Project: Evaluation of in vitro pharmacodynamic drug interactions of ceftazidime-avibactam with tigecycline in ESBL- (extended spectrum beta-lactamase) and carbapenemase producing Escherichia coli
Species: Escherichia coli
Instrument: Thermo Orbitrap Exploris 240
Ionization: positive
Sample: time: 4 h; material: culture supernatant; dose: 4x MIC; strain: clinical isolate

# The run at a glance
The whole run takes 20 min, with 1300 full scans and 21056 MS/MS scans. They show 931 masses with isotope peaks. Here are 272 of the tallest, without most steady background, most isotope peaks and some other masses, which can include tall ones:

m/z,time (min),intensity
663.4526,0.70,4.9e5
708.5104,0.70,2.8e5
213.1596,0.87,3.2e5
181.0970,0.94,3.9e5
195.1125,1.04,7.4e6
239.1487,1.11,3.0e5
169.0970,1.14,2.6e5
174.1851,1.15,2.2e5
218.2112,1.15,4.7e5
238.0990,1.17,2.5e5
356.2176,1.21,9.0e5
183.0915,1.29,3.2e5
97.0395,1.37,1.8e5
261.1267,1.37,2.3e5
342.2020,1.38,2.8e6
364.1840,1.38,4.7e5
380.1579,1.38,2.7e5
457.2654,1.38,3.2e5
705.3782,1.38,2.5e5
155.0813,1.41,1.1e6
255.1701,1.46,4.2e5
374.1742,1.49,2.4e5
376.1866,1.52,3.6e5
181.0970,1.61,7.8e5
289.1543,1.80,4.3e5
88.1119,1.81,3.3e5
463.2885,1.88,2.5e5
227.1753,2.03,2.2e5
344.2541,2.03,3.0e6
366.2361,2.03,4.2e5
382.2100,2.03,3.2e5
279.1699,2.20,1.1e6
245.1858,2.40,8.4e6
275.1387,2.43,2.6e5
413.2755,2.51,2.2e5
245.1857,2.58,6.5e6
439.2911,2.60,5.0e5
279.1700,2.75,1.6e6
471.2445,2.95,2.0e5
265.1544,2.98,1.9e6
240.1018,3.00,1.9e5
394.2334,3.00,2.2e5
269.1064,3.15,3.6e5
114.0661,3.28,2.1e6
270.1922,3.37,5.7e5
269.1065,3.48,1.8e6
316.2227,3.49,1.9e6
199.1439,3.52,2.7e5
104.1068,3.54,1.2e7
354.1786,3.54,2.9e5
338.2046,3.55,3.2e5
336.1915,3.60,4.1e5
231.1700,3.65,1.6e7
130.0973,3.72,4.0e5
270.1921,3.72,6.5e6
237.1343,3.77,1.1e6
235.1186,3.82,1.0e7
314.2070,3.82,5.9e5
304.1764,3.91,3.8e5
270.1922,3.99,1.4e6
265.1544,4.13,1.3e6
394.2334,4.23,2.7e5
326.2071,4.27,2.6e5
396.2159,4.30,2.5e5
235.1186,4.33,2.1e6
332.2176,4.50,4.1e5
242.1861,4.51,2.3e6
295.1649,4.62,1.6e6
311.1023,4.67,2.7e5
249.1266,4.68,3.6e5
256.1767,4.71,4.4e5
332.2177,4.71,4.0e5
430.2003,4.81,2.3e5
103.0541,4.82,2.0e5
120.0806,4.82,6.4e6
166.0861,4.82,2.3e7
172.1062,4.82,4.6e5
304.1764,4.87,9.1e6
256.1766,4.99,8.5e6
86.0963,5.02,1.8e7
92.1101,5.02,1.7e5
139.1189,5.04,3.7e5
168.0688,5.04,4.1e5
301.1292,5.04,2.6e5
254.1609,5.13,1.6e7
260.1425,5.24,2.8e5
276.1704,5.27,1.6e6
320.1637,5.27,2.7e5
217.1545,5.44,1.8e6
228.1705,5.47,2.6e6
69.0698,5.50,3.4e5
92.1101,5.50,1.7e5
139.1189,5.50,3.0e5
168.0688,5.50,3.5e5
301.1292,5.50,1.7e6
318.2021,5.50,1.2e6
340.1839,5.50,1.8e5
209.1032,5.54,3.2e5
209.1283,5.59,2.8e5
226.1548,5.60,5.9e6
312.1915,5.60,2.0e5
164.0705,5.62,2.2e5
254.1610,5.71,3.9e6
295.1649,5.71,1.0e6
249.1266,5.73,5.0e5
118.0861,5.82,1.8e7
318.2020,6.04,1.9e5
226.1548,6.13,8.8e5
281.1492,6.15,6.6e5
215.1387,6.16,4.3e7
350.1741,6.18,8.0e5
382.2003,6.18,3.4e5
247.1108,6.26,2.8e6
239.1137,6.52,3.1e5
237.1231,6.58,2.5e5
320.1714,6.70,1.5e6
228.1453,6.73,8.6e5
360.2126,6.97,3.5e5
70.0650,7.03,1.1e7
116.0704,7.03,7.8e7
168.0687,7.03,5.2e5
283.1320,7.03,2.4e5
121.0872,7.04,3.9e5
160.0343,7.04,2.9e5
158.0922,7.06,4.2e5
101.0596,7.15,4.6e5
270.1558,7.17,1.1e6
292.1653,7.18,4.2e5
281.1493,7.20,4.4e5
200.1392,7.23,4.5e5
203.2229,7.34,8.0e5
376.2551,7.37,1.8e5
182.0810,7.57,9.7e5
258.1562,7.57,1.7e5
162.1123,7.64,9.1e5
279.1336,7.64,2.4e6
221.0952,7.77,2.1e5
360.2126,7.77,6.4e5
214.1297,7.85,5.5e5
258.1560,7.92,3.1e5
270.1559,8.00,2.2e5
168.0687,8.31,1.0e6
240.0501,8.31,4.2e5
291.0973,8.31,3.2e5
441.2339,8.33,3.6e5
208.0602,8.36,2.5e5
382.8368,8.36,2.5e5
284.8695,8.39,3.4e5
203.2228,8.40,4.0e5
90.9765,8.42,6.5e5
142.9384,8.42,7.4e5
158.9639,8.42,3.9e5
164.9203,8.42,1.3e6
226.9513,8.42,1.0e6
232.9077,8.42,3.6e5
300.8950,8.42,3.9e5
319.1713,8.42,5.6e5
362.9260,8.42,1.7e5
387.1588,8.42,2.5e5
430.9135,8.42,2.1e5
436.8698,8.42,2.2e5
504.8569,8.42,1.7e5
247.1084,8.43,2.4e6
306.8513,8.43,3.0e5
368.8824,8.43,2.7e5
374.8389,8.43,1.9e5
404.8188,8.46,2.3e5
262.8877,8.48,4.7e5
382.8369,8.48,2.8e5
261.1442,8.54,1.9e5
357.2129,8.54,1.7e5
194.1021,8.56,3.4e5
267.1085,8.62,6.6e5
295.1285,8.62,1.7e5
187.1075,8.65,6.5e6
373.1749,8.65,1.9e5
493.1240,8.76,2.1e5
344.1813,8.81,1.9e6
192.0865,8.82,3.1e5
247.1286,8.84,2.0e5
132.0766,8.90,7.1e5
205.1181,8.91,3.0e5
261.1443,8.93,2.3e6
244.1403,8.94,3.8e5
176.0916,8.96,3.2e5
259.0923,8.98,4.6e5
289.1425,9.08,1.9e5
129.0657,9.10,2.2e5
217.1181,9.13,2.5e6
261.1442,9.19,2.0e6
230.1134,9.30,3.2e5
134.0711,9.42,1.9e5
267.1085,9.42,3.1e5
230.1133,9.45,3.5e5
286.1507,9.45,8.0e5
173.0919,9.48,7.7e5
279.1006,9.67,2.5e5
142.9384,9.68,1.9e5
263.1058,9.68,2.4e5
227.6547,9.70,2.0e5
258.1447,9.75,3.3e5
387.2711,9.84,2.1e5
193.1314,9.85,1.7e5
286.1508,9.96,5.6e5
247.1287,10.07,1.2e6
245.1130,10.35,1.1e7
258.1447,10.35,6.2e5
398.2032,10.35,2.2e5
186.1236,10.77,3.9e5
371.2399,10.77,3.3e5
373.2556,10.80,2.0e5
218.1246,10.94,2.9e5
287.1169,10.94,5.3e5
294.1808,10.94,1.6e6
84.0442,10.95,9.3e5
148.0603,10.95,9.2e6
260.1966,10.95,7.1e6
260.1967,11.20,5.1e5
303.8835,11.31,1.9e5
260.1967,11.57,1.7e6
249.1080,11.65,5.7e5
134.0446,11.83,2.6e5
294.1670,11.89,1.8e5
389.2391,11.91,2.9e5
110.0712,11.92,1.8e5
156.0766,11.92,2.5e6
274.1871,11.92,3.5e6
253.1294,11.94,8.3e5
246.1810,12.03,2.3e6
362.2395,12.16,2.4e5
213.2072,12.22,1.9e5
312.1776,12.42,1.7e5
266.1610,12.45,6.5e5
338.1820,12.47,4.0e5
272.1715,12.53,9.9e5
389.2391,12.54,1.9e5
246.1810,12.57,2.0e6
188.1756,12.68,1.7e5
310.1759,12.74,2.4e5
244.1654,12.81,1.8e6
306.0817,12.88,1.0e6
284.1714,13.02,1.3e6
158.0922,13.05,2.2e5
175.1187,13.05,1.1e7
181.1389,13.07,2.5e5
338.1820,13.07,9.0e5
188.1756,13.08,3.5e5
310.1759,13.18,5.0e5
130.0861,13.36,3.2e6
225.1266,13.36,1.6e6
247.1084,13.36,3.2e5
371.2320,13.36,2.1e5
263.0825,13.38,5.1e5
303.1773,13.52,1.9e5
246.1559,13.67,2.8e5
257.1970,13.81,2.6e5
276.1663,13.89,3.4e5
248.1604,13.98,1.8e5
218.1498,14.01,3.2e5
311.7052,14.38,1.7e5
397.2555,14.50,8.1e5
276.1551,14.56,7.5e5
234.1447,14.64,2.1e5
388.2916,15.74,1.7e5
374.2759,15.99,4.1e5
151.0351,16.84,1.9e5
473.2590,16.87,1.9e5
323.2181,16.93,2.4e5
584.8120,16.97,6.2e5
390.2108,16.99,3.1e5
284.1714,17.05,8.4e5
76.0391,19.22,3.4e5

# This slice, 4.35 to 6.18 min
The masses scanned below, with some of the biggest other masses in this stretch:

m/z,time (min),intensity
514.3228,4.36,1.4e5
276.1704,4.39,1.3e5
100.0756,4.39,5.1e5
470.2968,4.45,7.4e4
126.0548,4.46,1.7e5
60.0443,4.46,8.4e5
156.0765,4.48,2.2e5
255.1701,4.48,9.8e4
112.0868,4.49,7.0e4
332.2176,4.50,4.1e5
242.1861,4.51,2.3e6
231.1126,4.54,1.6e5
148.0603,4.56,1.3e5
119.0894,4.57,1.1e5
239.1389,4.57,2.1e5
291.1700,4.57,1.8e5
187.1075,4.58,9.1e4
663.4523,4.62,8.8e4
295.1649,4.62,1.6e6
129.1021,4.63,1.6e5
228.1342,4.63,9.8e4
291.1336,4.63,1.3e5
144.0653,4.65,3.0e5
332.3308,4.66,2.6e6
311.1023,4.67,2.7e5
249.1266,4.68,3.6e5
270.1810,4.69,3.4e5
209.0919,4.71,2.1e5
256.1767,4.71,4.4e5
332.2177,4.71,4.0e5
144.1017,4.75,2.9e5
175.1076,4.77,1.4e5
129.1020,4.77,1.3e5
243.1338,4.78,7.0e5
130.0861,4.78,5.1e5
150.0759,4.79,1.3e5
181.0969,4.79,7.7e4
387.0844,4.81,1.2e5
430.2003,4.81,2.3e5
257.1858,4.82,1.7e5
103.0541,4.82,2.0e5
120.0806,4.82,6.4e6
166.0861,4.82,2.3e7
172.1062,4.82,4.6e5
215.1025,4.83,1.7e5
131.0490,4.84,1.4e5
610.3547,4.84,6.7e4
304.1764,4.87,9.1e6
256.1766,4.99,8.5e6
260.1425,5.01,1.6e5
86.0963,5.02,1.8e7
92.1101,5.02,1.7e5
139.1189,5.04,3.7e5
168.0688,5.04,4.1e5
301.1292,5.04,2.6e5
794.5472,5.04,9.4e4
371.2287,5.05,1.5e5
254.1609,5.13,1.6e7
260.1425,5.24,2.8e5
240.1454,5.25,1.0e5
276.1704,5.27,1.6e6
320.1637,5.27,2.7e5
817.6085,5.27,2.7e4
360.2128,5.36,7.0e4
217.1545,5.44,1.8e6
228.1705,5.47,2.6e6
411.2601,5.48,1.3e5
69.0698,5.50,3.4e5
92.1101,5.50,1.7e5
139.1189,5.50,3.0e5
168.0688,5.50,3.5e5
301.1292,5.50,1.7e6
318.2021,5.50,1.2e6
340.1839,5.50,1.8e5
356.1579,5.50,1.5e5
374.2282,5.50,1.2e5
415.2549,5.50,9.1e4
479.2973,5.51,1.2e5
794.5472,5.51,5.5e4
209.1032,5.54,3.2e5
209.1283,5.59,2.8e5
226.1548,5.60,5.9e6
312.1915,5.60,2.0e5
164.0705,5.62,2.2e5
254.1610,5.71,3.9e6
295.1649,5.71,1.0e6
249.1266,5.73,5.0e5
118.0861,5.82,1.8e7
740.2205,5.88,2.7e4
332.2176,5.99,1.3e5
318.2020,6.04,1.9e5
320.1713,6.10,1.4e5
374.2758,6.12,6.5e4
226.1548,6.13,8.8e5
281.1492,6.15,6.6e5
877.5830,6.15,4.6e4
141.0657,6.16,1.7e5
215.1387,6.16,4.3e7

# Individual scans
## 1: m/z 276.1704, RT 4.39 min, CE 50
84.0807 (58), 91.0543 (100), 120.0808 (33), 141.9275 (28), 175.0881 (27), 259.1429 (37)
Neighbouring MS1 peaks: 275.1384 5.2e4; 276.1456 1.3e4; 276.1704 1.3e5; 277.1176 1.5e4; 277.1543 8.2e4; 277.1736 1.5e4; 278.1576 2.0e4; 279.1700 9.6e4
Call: Ion C15H22N3O2+, likely [M+H]+ of C15H21N3O2; structure open. Estimated probability 0.92. Likely class: Carboxylic acids and derivatives.
Peak assignments:
- m/z 84.0807 C5H10N+
- m/z 91.0543 C7H7+
- m/z 120.0808 C8H10N+
Chance of each structure for C15H21N3O2 [M+H]+:
- 3-(4-aminobutyl)-6-benzylpiperazine-2,5-dione, NCCCCC1NC(=O)C(Cc2ccccc2)NC1=O: 17%
- CC(C)(N)CC1NC(=O)C(Cc2ccccc2)NC1=O (in silico): 5%
- other: 78%

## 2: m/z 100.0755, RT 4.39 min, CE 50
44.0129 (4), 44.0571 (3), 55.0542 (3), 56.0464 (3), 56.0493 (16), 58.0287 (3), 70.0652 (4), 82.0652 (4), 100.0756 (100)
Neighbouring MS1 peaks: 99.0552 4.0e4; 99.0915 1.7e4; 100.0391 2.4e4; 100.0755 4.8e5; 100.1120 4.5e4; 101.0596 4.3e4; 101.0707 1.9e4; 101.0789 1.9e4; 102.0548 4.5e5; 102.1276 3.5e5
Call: Ion formula C5H10NO+; adduct and structure open. Estimated probability 1.00.
Peak assignments:
- m/z 44.0129 CH2NO+ loss of C4H8
- m/z 55.0542 C4H7+ loss of CH3NO
- m/z 56.0493 C3H6N+ loss of C2H4O
- m/z 58.0287 C2H4NO+ loss of C3H6
- m/z 70.0652 C4H8N+ loss of CH2O
- m/z 82.0652 C5H8N+ loss of H2O
- m/z 100.0756 precursor

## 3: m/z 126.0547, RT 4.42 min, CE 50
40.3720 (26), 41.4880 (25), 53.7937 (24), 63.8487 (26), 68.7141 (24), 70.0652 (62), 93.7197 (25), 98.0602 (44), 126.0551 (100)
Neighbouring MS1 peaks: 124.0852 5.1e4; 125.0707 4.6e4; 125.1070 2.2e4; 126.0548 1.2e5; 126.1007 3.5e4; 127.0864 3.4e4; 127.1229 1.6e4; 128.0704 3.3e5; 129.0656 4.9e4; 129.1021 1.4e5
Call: Ion formula C6H8NO2+; adduct and structure open.

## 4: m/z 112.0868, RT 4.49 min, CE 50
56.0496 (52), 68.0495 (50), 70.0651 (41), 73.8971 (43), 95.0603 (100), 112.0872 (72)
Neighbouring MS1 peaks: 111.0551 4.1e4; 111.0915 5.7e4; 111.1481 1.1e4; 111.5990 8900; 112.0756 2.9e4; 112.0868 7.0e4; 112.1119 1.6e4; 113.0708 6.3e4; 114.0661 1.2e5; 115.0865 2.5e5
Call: Ion C5H10N3+, likely [M+H]+ of C5H9N3; structure open. Estimated probability 0.84.
Peak assignments:
- m/z 56.0496 C3H6N+ loss of C2H4N2
- m/z 68.0495 C4H6N+ loss of CH4N2
- m/z 70.0651 C4H8N+ loss of CH2N2
- m/z 95.0603 C5H7N2+ loss of NH3
- m/z 112.0872 precursor
Chance of each structure for C5H9N3 [M+H]+:
- Histamine, NCCc1c[nH]cn1: 9%
- Betazole, NCCc1ccn[nH]1: 4%
- other: 87%

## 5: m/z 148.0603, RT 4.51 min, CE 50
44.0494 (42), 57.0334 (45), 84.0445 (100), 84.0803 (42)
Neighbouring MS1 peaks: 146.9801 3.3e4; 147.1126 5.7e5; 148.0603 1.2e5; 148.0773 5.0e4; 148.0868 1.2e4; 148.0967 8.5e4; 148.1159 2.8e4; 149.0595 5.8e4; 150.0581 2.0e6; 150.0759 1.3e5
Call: Ion C5H10NO4+, likely [M+H]+ of C5H9NO4; structure open. Estimated probability 0.78. The spectrum may be mixed.
Peak assignments:
- m/z 44.0494 C2H6N+
- m/z 57.0334 C3H5O+ loss of C2H5NO3
- m/z 84.0445 C4H6NO+ loss of CH2O2 + H2O

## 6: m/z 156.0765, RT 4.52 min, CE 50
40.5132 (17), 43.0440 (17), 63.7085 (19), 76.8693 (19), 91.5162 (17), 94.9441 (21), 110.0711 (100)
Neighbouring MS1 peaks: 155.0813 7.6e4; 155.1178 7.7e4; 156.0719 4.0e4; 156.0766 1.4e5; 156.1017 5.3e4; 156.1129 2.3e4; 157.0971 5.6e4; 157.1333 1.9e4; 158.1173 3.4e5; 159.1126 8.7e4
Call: Ion C6H10N3O2+, likely [M+H]+ of C6H9N3O2; structure open. Much of the strong signal is not assigned to this ion.

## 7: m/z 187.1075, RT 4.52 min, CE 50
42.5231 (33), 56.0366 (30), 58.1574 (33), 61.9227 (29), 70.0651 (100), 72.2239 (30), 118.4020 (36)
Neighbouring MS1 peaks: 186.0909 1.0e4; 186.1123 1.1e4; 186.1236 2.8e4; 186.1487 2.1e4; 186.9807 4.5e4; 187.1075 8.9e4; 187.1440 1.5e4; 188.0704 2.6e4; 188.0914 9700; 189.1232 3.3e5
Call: Ion C8H15N2O3+, likely [M+H]+ of C8H14N2O3; structure open. Much of the strong signal is not assigned to this ion.

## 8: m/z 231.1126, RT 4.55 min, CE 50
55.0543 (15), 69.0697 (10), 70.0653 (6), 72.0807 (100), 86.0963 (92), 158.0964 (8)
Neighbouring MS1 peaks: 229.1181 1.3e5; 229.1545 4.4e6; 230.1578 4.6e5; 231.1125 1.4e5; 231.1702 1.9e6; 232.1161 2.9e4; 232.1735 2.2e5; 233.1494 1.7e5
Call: [M+H]+ of C13H14N2O2, probably Tetrahydroharman-3-carboxylic acid, CC1NC(C(=O)O)Cc2c1[nH]c1ccccc21. Estimated probability 0.82. The spectrum may be mixed.
Peak assignments:
- m/z 55.0543 C4H7+
- m/z 69.0697 C5H9+
- m/z 70.0653 C4H8N+
- m/z 72.0807 C4H10N+
- m/z 158.0964 C11H12N+ loss of C2H3NO2
Chance of each structure for C13H14N2O2 [M+H]+:
- Tetrahydroharman-3-carboxylic acid, CC1NC(C(=O)O)Cc2c1[nH]c1ccccc21: 82%
- other: 18%

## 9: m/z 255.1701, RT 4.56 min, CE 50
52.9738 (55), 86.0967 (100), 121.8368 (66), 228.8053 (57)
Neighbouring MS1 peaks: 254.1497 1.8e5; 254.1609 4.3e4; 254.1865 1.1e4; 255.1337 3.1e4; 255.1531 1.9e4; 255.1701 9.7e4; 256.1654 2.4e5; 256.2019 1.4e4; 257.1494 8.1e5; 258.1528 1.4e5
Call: Ion formula probably C13H23N2O3+. A better scan would help confirm this. Much of the strong signal is not assigned to this ion.

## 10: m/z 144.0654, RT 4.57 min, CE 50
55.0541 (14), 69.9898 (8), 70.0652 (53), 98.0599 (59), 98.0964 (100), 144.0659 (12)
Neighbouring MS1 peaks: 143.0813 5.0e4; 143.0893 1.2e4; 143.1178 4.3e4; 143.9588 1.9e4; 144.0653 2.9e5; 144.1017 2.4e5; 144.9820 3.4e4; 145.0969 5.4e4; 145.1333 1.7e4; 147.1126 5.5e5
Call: Ion C6H10NO3+, likely [M+H]+ of C6H9NO3; structure open. Estimated probability 0.90.
Peak assignments:
- m/z 55.0541 C4H7+ loss of C2H3NO3
- m/z 70.0652 C4H8N+ loss of C2H2O3
- m/z 98.0599 C5H8NO+ loss of CH2O2
- m/z 144.0659 precursor
Chance of each structure for C6H9NO3 [M+H]+:
- O=C1CCCC(C(=O)O)N1: 7%
- [(2R)-1-methyl-5-oxopyrrolidin-2-yl] formate, CN1C(=O)CCC1OC=O: 4%
- 4-methyl-5-oxopyrrolidine-2-carboxylic acid, CC1CC(C(=O)O)NC1=O: 3%
- 1-formylpyrrolidine-2-carboxylic acid, O=CN1CCCC1C(=O)O: 3%
- other: 83%

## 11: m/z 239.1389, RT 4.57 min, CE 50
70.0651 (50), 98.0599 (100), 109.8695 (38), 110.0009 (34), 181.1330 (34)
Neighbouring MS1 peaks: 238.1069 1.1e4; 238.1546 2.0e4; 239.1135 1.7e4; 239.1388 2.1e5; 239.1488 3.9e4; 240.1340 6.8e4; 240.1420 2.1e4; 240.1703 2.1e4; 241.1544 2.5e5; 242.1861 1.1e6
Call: Ion formula probably C12H19N2O3+. Estimated probability 0.83.
Peak assignments:
- m/z 70.0651 C4H8N+
- m/z 98.0599 C5H8NO+
- m/z 181.1330 C10H17N2O+ loss of C2H2O2

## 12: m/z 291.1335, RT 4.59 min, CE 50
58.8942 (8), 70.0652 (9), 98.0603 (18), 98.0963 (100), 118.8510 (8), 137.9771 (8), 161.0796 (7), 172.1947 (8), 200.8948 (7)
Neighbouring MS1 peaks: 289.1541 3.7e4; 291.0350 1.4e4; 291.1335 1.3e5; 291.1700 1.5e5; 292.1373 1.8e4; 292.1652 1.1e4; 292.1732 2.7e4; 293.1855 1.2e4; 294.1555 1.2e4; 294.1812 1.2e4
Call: Ion C15H19N2O4+, likely [M+H]+ of C15H18N2O4; structure open. Estimated probability 0.86. The spectrum may be mixed.
Peak assignments:
- m/z 70.0652 C4H8N+
- m/z 98.0603 C5H8NO+
- m/z 98.0963 C6H12N+

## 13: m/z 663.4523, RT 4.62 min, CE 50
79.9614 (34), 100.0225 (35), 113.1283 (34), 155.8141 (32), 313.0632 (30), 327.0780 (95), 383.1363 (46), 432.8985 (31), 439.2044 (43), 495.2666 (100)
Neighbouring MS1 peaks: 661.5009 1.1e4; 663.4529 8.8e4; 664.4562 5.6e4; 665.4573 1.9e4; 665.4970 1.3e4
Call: Ion formula C42H64O4P+; adduct and structure open. Estimated probability 0.94.
Peak assignments:
- m/z 313.0632 C17H14O4P+
- m/z 327.0780 C18H16O4P+
- m/z 439.2044 C26H32O4P+
- m/z 495.2666 C30H40O4P+
Chance of each structure for C42H63O4P [M+H]+:
- Tris(2,4-di-tert-butylphenyl)phosphate, CC(C)(C)c1ccc(OP(=O)(Oc2ccc(C(C)(C)C)cc2C(C)(C)C)Oc2ccc(C(C)(C)C)cc2C(C)(C)C)c(C(C)(C)C)c1: 16%
- other: 84%

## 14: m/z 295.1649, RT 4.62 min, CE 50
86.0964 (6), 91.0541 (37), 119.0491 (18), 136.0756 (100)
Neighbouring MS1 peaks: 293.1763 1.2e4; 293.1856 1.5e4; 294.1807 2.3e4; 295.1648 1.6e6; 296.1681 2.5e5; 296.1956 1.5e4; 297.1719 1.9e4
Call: [M+H]+ of C15H22N2O4: H-Tyr-Leu-OH, CC(C)CC(NC(=O)C(N)Cc1ccc(O)cc1)C(=O)O, or an isomer much like it. Estimated probability 0.94.
Peak assignments:
- m/z 86.0964 C5H12N+
- m/z 91.0541 C7H7+
- m/z 119.0491 C8H7O+
- m/z 136.0756 C8H10NO+
Chance of each structure for C15H22N2O4 [M+H]+:
- H-Tyr-Leu-OH, CC(C)CC(NC(=O)C(N)Cc1ccc(O)cc1)C(=O)O: 40%
- H-Tyr-Ile-OH, CCC(C)C(NC(=O)C(N)Cc1ccc(O)cc1)C(=O)O: 9%
- other: 51%

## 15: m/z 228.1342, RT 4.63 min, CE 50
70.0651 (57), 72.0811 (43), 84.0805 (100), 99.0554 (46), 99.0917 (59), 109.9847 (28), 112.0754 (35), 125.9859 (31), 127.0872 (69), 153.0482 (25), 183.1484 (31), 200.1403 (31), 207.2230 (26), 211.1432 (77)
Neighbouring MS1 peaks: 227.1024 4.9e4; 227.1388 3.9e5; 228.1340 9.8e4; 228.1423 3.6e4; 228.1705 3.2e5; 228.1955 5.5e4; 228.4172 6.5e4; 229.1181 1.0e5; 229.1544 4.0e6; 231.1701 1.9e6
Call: Ion formula C10H18N3O3+; adduct and structure open. Another ion of the same compound would help confirm this. Estimated probability 0.97.
Peak assignments:
- m/z 70.0651 C4H8N+
- m/z 72.0811 C4H10N+
- m/z 84.0805 C5H10N+
- m/z 99.0554 C4H7N2O+
- m/z 99.0917 C5H11N2+
- m/z 112.0754 C6H10NO+
- m/z 127.0872 C6H11N2O+

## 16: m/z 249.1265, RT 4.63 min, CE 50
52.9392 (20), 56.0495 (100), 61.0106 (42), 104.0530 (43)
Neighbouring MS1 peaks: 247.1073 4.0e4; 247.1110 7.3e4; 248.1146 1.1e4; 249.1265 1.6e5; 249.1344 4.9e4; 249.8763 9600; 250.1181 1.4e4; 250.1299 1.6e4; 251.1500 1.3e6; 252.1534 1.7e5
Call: Ion C10H21N2O3S+, likely [M+H]+ of C10H20N2O3S; structure open. Estimated probability 0.86.
Peak assignments:
- m/z 56.0495 C3H6N+
- m/z 61.0106 C2H5S+
- m/z 104.0530 C4H10NS+
Chance of each structure for C10H20N2O3S [M+H]+:
- COC(=O)C(CCSC)NC(=O)NC(C)C: 9%
- met-val, CSCCC(N)C(=O)NC(C(=O)O)C(C)C: 6%
- CCCNC(=O)NC(CCSC)C(=O)OC: 4%
- other: 81%

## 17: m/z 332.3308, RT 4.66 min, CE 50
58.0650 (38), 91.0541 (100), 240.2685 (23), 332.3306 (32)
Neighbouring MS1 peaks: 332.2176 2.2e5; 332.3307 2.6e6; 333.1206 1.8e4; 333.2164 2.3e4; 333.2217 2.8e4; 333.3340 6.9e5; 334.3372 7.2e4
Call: Ion formula C23H42N+; adduct and structure open. Estimated probability 1.00. Likely class: Benzene and substituted derivatives.
Peak assignments:
- m/z 58.0650 C3H8N+
- m/z 91.0541 C7H7+
- m/z 240.2685 C16H34N+ loss of C7H8
- m/z 332.3306 precursor

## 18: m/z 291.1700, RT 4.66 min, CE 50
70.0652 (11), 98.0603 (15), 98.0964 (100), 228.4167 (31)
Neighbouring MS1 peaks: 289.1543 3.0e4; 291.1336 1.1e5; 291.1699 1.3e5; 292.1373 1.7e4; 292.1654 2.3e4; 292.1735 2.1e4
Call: Tentatively ethyl piperidinoacetylaminobenzoate, CCOC(=O)c1ccc(NC(=O)CN2CCCCC2)cc1 or a related isomer (C16H22N2O3, [M+H]+). Estimated probability 0.52.
Peak assignments:
- m/z 70.0652 C4H8N+
- m/z 98.0603 C5H8NO+
- m/z 98.0964 C6H12N+
Chance of each structure for C16H22N2O3 [M+H]+:
- ethyl piperidinoacetylaminobenzoate, CCOC(=O)c1ccc(NC(=O)CN2CCCCC2)cc1: 38%
- CN1CCCCC1C(=O)NC(Cc1ccccc1)C(=O)O: 5%
- other: 57%

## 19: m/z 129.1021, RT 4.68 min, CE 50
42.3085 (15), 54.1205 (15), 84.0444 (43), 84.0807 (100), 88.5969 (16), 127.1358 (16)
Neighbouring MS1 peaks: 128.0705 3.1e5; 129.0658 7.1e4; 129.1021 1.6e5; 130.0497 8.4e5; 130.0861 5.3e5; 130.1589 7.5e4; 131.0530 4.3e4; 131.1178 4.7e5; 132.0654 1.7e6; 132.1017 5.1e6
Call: Ion formula C6H13N2O+; adduct and structure open. Estimated probability 1.00. Likely class: Carboxylic acids and derivatives. Possibly formed in the source.
Peak assignments:
- m/z 84.0444 C4H6NO+ loss of C2H7N
- m/z 84.0807 C5H10N+ loss of CH3NO

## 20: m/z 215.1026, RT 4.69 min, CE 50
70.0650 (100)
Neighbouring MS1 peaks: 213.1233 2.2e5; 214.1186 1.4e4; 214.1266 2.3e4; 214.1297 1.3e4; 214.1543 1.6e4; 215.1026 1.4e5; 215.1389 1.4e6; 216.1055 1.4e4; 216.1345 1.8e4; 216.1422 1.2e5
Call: Ion C9H15N2O4+, likely [M+H]+ of C9H14N2O4; structure open. Estimated probability 0.88. Likely class: Carboxylic acids and derivatives. The spectrum may be mixed.
Peak assignments:
- m/z 70.0650 C4H8N+

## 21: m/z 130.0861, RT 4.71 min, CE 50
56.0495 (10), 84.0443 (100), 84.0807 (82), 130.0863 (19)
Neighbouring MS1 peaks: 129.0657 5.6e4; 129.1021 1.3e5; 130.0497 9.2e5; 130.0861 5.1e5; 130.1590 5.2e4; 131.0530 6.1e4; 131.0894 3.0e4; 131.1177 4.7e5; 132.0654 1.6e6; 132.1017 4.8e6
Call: Ion formula C6H12NO2+; adduct and structure open. Estimated probability 1.00. Likely class: Carboxylic acids and derivatives. Possibly formed in the source.
Peak assignments:
- m/z 56.0495 C3H6N+ loss of C3H6O2
- m/z 84.0443 C4H6NO+ loss of C2H6O
- m/z 84.0807 C5H10N+ loss of CH2O2
- m/z 130.0863 precursor

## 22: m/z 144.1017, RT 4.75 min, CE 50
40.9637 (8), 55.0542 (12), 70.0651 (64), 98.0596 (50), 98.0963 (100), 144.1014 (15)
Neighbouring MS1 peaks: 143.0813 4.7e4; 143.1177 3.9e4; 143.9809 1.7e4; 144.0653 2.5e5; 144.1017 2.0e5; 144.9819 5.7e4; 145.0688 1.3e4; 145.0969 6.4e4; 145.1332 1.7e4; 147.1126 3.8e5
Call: Ion formula C7H14NO2+; adduct and structure open. Estimated probability 1.00. Likely class: Carboxylic acids and derivatives.
Peak assignments:
- m/z 55.0542 C4H7+ loss of C3H7NO2
- m/z 70.0651 C4H8N+ loss of C3H6O2
- m/z 98.0596 C5H8NO+ loss of C2H6O
- m/z 98.0963 C6H12N+ loss of CH2O2
- m/z 144.1014 precursor

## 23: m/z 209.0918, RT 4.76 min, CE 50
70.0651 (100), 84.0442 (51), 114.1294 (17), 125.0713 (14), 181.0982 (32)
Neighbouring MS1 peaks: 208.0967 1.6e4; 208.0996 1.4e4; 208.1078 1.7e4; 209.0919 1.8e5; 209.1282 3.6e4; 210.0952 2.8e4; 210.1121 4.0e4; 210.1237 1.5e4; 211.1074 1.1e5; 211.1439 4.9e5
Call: Ion formula C10H13N2O3+; adduct and structure open. Estimated probability 1.00. Likely class: Carboxylic acids and derivatives.
Peak assignments:
- m/z 70.0651 C4H8N+
- m/z 84.0442 C4H6NO+
- m/z 125.0713 C6H9N2O+ loss of C4H4O2
Chance of each structure:
- 1,7-diazatricyclo[7.3.0.03,7]dodecane-2,6,8-trione, O=C1C2CCC(=O)N2C(=O)C2CCCN12 as [M+H]+: 21%
- Cyclo(Pro-Glu), O=C(O)CCC1NC(=O)C2CCCN2C1=O as [M+H-H2O]+: 10%
- PyroGlu-Pro, O=C1CCC(C(=O)N2CCCC2C(=O)O)N1 as [M+H-H2O]+: 6%
- other: 63%

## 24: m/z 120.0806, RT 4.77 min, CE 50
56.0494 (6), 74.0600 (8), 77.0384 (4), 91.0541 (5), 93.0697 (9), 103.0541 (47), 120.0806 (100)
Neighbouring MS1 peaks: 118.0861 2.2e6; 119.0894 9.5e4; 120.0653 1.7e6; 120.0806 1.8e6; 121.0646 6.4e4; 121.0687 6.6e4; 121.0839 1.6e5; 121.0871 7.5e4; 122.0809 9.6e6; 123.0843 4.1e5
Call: Ion formula C8H10N+; adduct and structure open. Possibly formed in the source. Estimated probability 1.00.
Peak assignments:
- m/z 56.0494 C3H6N+ loss of C5H4
- m/z 77.0384 C6H5+ loss of C2H5N
- m/z 91.0541 C7H7+ loss of CH3N
- m/z 93.0697 C7H9+ loss of HCN
- m/z 103.0541 C8H7+ loss of NH3
- m/z 120.0806 precursor

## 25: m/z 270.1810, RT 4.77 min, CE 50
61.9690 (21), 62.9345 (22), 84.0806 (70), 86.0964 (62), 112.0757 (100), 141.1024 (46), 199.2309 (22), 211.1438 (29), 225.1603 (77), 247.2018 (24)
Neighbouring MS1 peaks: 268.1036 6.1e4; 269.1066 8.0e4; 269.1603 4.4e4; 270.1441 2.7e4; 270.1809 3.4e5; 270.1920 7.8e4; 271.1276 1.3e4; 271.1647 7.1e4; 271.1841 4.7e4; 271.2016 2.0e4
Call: Ion formula C13H24N3O3+; adduct and structure open. Estimated probability 0.94. Likely class: Carboxylic acids and derivatives.
Peak assignments:
- m/z 84.0806 C5H10N+
- m/z 86.0964 C5H12N+
- m/z 112.0757 C6H10NO+
- m/z 141.1024 C7H13N2O+
- m/z 211.1438 C11H19N2O2+ loss of C2H5NO
- m/z 225.1603 C12H21N2O2+ loss of CH3NO

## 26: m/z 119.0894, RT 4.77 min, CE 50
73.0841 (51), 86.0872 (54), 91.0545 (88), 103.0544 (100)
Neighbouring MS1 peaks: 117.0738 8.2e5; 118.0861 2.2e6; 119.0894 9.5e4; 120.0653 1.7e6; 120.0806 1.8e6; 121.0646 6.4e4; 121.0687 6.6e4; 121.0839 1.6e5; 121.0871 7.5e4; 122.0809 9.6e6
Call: Ion formula probably C5H12NO2+. The selected precursor is its M+1 isotope peak.

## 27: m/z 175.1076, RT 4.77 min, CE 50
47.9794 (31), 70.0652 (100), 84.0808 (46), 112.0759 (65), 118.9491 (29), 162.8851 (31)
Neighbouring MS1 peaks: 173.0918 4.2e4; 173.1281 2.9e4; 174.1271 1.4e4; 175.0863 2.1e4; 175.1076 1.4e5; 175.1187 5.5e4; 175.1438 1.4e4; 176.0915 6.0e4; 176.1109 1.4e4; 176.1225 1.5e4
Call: Ion formula C7H15N2O3+; adduct and structure open. Estimated probability 1.00. Likely class: Carboxylic acids and derivatives.
Peak assignments:
- m/z 70.0652 C4H8N+
- m/z 84.0808 C5H10N+ loss of C2H5NO3
- m/z 112.0759 C6H10NO+ loss of CH5NO2

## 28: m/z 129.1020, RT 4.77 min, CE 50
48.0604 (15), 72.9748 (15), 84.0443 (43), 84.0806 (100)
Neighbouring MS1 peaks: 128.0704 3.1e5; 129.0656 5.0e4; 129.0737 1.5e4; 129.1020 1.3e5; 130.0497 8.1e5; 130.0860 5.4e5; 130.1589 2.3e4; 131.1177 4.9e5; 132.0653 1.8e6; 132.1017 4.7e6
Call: Ion formula C6H13N2O+; adduct and structure open. Estimated probability 1.00. Likely class: Carboxylic acids and derivatives. Possibly formed in the source.
Peak assignments:
- m/z 84.0443 C4H6NO+ loss of C2H7N
- m/z 84.0806 C5H10N+ loss of CH3NO

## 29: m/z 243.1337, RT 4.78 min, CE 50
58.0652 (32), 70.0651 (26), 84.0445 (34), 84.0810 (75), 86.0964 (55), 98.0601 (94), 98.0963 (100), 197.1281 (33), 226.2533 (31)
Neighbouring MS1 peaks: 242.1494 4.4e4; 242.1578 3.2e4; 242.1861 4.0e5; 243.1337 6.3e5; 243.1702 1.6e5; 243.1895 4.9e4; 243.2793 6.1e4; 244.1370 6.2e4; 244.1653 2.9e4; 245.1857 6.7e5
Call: Ion formula C11H19N2O4+; adduct and structure open. Estimated probability 0.99.
Peak assignments:
- m/z 58.0652 C3H8N+
- m/z 70.0651 C4H8N+
- m/z 84.0445 C4H6NO+
- m/z 84.0810 C5H10N+
- m/z 86.0964 C5H12N+
- m/z 98.0601 C5H8NO+
- m/z 98.0963 C6H12N+
- m/z 197.1281 C10H17N2O2+ loss of CH2O2

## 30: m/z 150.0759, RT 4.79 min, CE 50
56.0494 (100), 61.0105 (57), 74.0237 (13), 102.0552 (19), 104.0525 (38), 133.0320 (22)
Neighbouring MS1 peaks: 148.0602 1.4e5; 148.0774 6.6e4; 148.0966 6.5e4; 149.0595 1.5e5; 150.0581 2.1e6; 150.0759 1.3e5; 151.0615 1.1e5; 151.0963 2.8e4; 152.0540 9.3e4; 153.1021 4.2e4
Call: Ion C5H12NO4+, likely [M+H]+ of C5H11NO4; structure open. Estimated probability 0.89. Likely class: Carboxylic acids and derivatives. The spectrum may be mixed.
Peak assignments:
- m/z 56.0494 C3H6N+ loss of C2H6O4
- m/z 74.0237 C2H4NO2+ loss of C3H8O2
- m/z 102.0552 C4H8NO2+ loss of CH4O2

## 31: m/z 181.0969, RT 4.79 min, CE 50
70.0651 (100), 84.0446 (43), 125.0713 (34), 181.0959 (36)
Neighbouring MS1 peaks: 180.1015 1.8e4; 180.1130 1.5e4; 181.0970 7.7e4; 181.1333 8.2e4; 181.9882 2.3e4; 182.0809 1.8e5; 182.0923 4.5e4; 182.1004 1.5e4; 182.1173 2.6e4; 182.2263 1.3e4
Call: Ion formula C9H13N2O2+; adduct and structure open. Estimated probability 0.99.
Peak assignments:
- m/z 70.0651 C4H8N+
- m/z 84.0446 C4H6NO+ loss of C5H7NO
- m/z 125.0713 C6H9N2O+ loss of C3H4O
- m/z 181.0959 precursor

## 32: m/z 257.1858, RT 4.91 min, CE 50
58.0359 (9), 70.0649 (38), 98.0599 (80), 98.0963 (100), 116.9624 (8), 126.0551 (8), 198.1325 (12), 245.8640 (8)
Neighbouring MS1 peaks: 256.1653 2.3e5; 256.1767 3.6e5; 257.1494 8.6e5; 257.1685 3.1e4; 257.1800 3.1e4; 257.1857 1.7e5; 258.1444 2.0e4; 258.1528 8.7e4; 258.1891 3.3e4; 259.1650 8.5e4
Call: Ion formula probably C13H25N2O3+. Estimated probability 0.83. The spectrum may be mixed.
Peak assignments:
- m/z 70.0649 C4H8N+
- m/z 98.0599 C5H8NO+
- m/z 98.0963 C6H12N+
- m/z 126.0551 C6H8NO2+

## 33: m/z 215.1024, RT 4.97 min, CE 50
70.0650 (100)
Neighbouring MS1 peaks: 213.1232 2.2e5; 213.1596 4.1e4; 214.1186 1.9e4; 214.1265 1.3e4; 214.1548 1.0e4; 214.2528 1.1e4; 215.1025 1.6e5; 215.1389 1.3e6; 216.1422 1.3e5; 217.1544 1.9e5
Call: Ion C9H15N2O4+, likely [M+H]+ of C9H14N2O4; structure open. Estimated probability 0.88. The spectrum may be mixed.
Peak assignments:
- m/z 70.0650 C4H8N+

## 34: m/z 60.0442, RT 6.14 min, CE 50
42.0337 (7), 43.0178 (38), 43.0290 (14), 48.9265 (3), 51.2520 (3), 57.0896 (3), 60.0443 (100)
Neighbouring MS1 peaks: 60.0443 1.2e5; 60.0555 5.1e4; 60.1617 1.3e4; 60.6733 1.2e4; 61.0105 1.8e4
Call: Ion formula C2H6NO+; adduct and structure open. Estimated probability 1.00. Likely class: Carboximidic acids and derivatives. Possibly formed in the source.
Peak assignments:
- m/z 42.0337 C2H4N+ loss of H2O
- m/z 43.0178 C2H3O+ loss of NH3
- m/z 60.0443 precursor

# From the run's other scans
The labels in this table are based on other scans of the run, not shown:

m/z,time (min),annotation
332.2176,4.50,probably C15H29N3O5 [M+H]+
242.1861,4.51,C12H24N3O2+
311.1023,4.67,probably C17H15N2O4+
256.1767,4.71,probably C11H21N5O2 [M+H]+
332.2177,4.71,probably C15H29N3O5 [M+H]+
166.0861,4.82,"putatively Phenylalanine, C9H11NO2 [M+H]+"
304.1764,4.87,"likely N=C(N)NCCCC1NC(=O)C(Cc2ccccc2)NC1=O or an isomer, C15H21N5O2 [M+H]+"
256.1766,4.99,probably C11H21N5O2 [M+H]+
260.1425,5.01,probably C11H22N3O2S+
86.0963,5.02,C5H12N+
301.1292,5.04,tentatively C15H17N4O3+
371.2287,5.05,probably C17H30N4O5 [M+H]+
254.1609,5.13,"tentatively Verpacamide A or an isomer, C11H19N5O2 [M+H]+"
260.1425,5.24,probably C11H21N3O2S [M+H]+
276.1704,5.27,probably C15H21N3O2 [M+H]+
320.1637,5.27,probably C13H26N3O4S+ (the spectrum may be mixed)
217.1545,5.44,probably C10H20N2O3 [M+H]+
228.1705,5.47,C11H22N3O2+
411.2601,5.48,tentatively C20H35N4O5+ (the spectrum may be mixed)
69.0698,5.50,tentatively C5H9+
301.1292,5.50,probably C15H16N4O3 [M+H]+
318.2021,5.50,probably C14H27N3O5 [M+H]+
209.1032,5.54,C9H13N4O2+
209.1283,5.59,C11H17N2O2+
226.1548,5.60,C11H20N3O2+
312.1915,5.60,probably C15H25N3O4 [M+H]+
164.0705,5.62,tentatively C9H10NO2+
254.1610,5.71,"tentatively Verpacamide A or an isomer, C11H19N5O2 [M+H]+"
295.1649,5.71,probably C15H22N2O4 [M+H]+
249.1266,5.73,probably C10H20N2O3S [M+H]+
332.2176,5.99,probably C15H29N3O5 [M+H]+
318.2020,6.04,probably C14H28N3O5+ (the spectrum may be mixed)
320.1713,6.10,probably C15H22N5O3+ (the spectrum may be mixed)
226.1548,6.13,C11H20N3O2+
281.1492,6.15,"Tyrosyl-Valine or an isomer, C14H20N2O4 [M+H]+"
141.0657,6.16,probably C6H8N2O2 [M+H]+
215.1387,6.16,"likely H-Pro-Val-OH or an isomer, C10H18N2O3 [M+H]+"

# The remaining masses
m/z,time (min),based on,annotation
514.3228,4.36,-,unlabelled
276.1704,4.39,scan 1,probably C15H21N3O2 [M+H]+
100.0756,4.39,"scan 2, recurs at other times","C5H10NO+ (perhaps background, or a peak's tail)"
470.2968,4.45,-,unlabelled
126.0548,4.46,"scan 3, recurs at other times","probably C6H8NO2+ (perhaps background, or a peak's tail)"
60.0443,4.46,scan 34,C2H6NO+
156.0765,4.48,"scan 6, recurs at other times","probably C6H9N3O2 [M+H]+ (the spectrum may be mixed) (perhaps background, or a peak's tail)"
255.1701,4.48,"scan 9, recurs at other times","tentatively C13H23N2O3+ (the spectrum may be mixed) (perhaps background, or a peak's tail)"
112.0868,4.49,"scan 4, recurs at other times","probably C5H9N3 [M+H]+ (perhaps background, or a peak's tail)"
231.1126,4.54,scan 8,"likely Tetrahydroharman-3-carboxylic acid, C13H14N2O2 [M+H]+ (the spectrum may be mixed)"
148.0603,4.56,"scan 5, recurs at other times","probably C5H9NO4 [M+H]+ (the spectrum may be mixed) (perhaps background, or a peak's tail)"
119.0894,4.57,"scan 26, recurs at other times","perhaps an isotope peak of C5H12NO2+ (perhaps background, or a peak's tail)"
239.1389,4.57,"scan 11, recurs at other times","tentatively C12H19N2O3+ (perhaps background, or a peak's tail)"
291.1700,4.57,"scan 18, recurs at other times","tentatively ethyl piperidinoacetylaminobenzoate or an isomer, C16H22N2O3 [M+H]+ (perhaps background, or a peak's tail)"
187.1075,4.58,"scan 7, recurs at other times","probably C8H14N2O3 [M+H]+ (the spectrum may be mixed) (perhaps background, or a peak's tail)"
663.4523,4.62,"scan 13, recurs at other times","C42H64O4P+ (perhaps background, or a peak's tail)"
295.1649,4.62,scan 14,"H-Tyr-Leu-OH or an isomer, C15H22N2O4 [M+H]+"
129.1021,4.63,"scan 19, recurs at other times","C6H13N2O+ (perhaps background, or a peak's tail)"
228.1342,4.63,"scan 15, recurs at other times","probably C10H18N3O3+ (perhaps background, or a peak's tail)"
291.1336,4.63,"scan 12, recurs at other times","probably C15H18N2O4 [M+H]+ (the spectrum may be mixed) (perhaps background, or a peak's tail)"
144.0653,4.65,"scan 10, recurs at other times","probably C6H9NO3 [M+H]+ (perhaps background, or a peak's tail)"
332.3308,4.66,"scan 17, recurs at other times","C23H42N+ (perhaps background, or a peak's tail)"
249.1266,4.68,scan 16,probably C10H20N2O3S [M+H]+
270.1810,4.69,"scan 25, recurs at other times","C13H24N3O3+ (perhaps background, or a peak's tail)"
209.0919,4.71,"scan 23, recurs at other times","C10H13N2O3+ (perhaps background, or a peak's tail)"
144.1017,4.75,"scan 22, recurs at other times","C7H14NO2+ (perhaps background, or a peak's tail)"
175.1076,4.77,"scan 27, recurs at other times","C7H15N2O3+ (perhaps background, or a peak's tail)"
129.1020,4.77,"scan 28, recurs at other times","C6H13N2O+ (perhaps background, or a peak's tail)"
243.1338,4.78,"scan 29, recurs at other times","C11H19N2O4+ (perhaps background, or a peak's tail)"
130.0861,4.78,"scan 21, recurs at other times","C6H12NO2+ (perhaps background, or a peak's tail)"
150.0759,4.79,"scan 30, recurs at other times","probably C5H11NO4 [M+H]+ (the spectrum may be mixed) (perhaps background, or a peak's tail)"
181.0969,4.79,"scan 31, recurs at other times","C9H13N2O2+ (perhaps background, or a peak's tail)"
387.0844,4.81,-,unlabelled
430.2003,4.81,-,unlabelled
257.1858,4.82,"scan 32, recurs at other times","tentatively C13H25N2O3+ (the spectrum may be mixed) (perhaps background, or a peak's tail)"
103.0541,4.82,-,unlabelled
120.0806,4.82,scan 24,C8H10N+
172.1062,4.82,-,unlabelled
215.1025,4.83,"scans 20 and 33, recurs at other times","probably C9H14N2O4 [M+H]+ (the spectrum may be mixed) (perhaps background, or a peak's tail)"
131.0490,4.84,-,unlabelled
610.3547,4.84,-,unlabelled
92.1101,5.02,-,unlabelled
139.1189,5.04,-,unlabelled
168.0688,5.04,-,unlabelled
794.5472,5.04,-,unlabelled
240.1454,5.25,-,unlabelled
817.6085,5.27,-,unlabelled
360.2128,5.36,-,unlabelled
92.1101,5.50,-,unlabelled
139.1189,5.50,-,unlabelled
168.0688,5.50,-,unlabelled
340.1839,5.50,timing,probably [M+Na]+ of the molecule that gives 318.2021 (C14H27N3O5)
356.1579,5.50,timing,probably [M+K]+ of the molecule that gives 318.2021 (C14H27N3O5)
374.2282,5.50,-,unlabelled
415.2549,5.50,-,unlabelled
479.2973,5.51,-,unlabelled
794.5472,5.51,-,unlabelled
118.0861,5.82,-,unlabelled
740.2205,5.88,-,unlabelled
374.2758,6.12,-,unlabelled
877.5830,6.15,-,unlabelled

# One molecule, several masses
- At 5.50 min, 3 masses probably come from one molecule, C14H27N3O5: 318.2021 [M+H]+, 340.1839 [M+Na]+ and 356.1579 [M+K]+.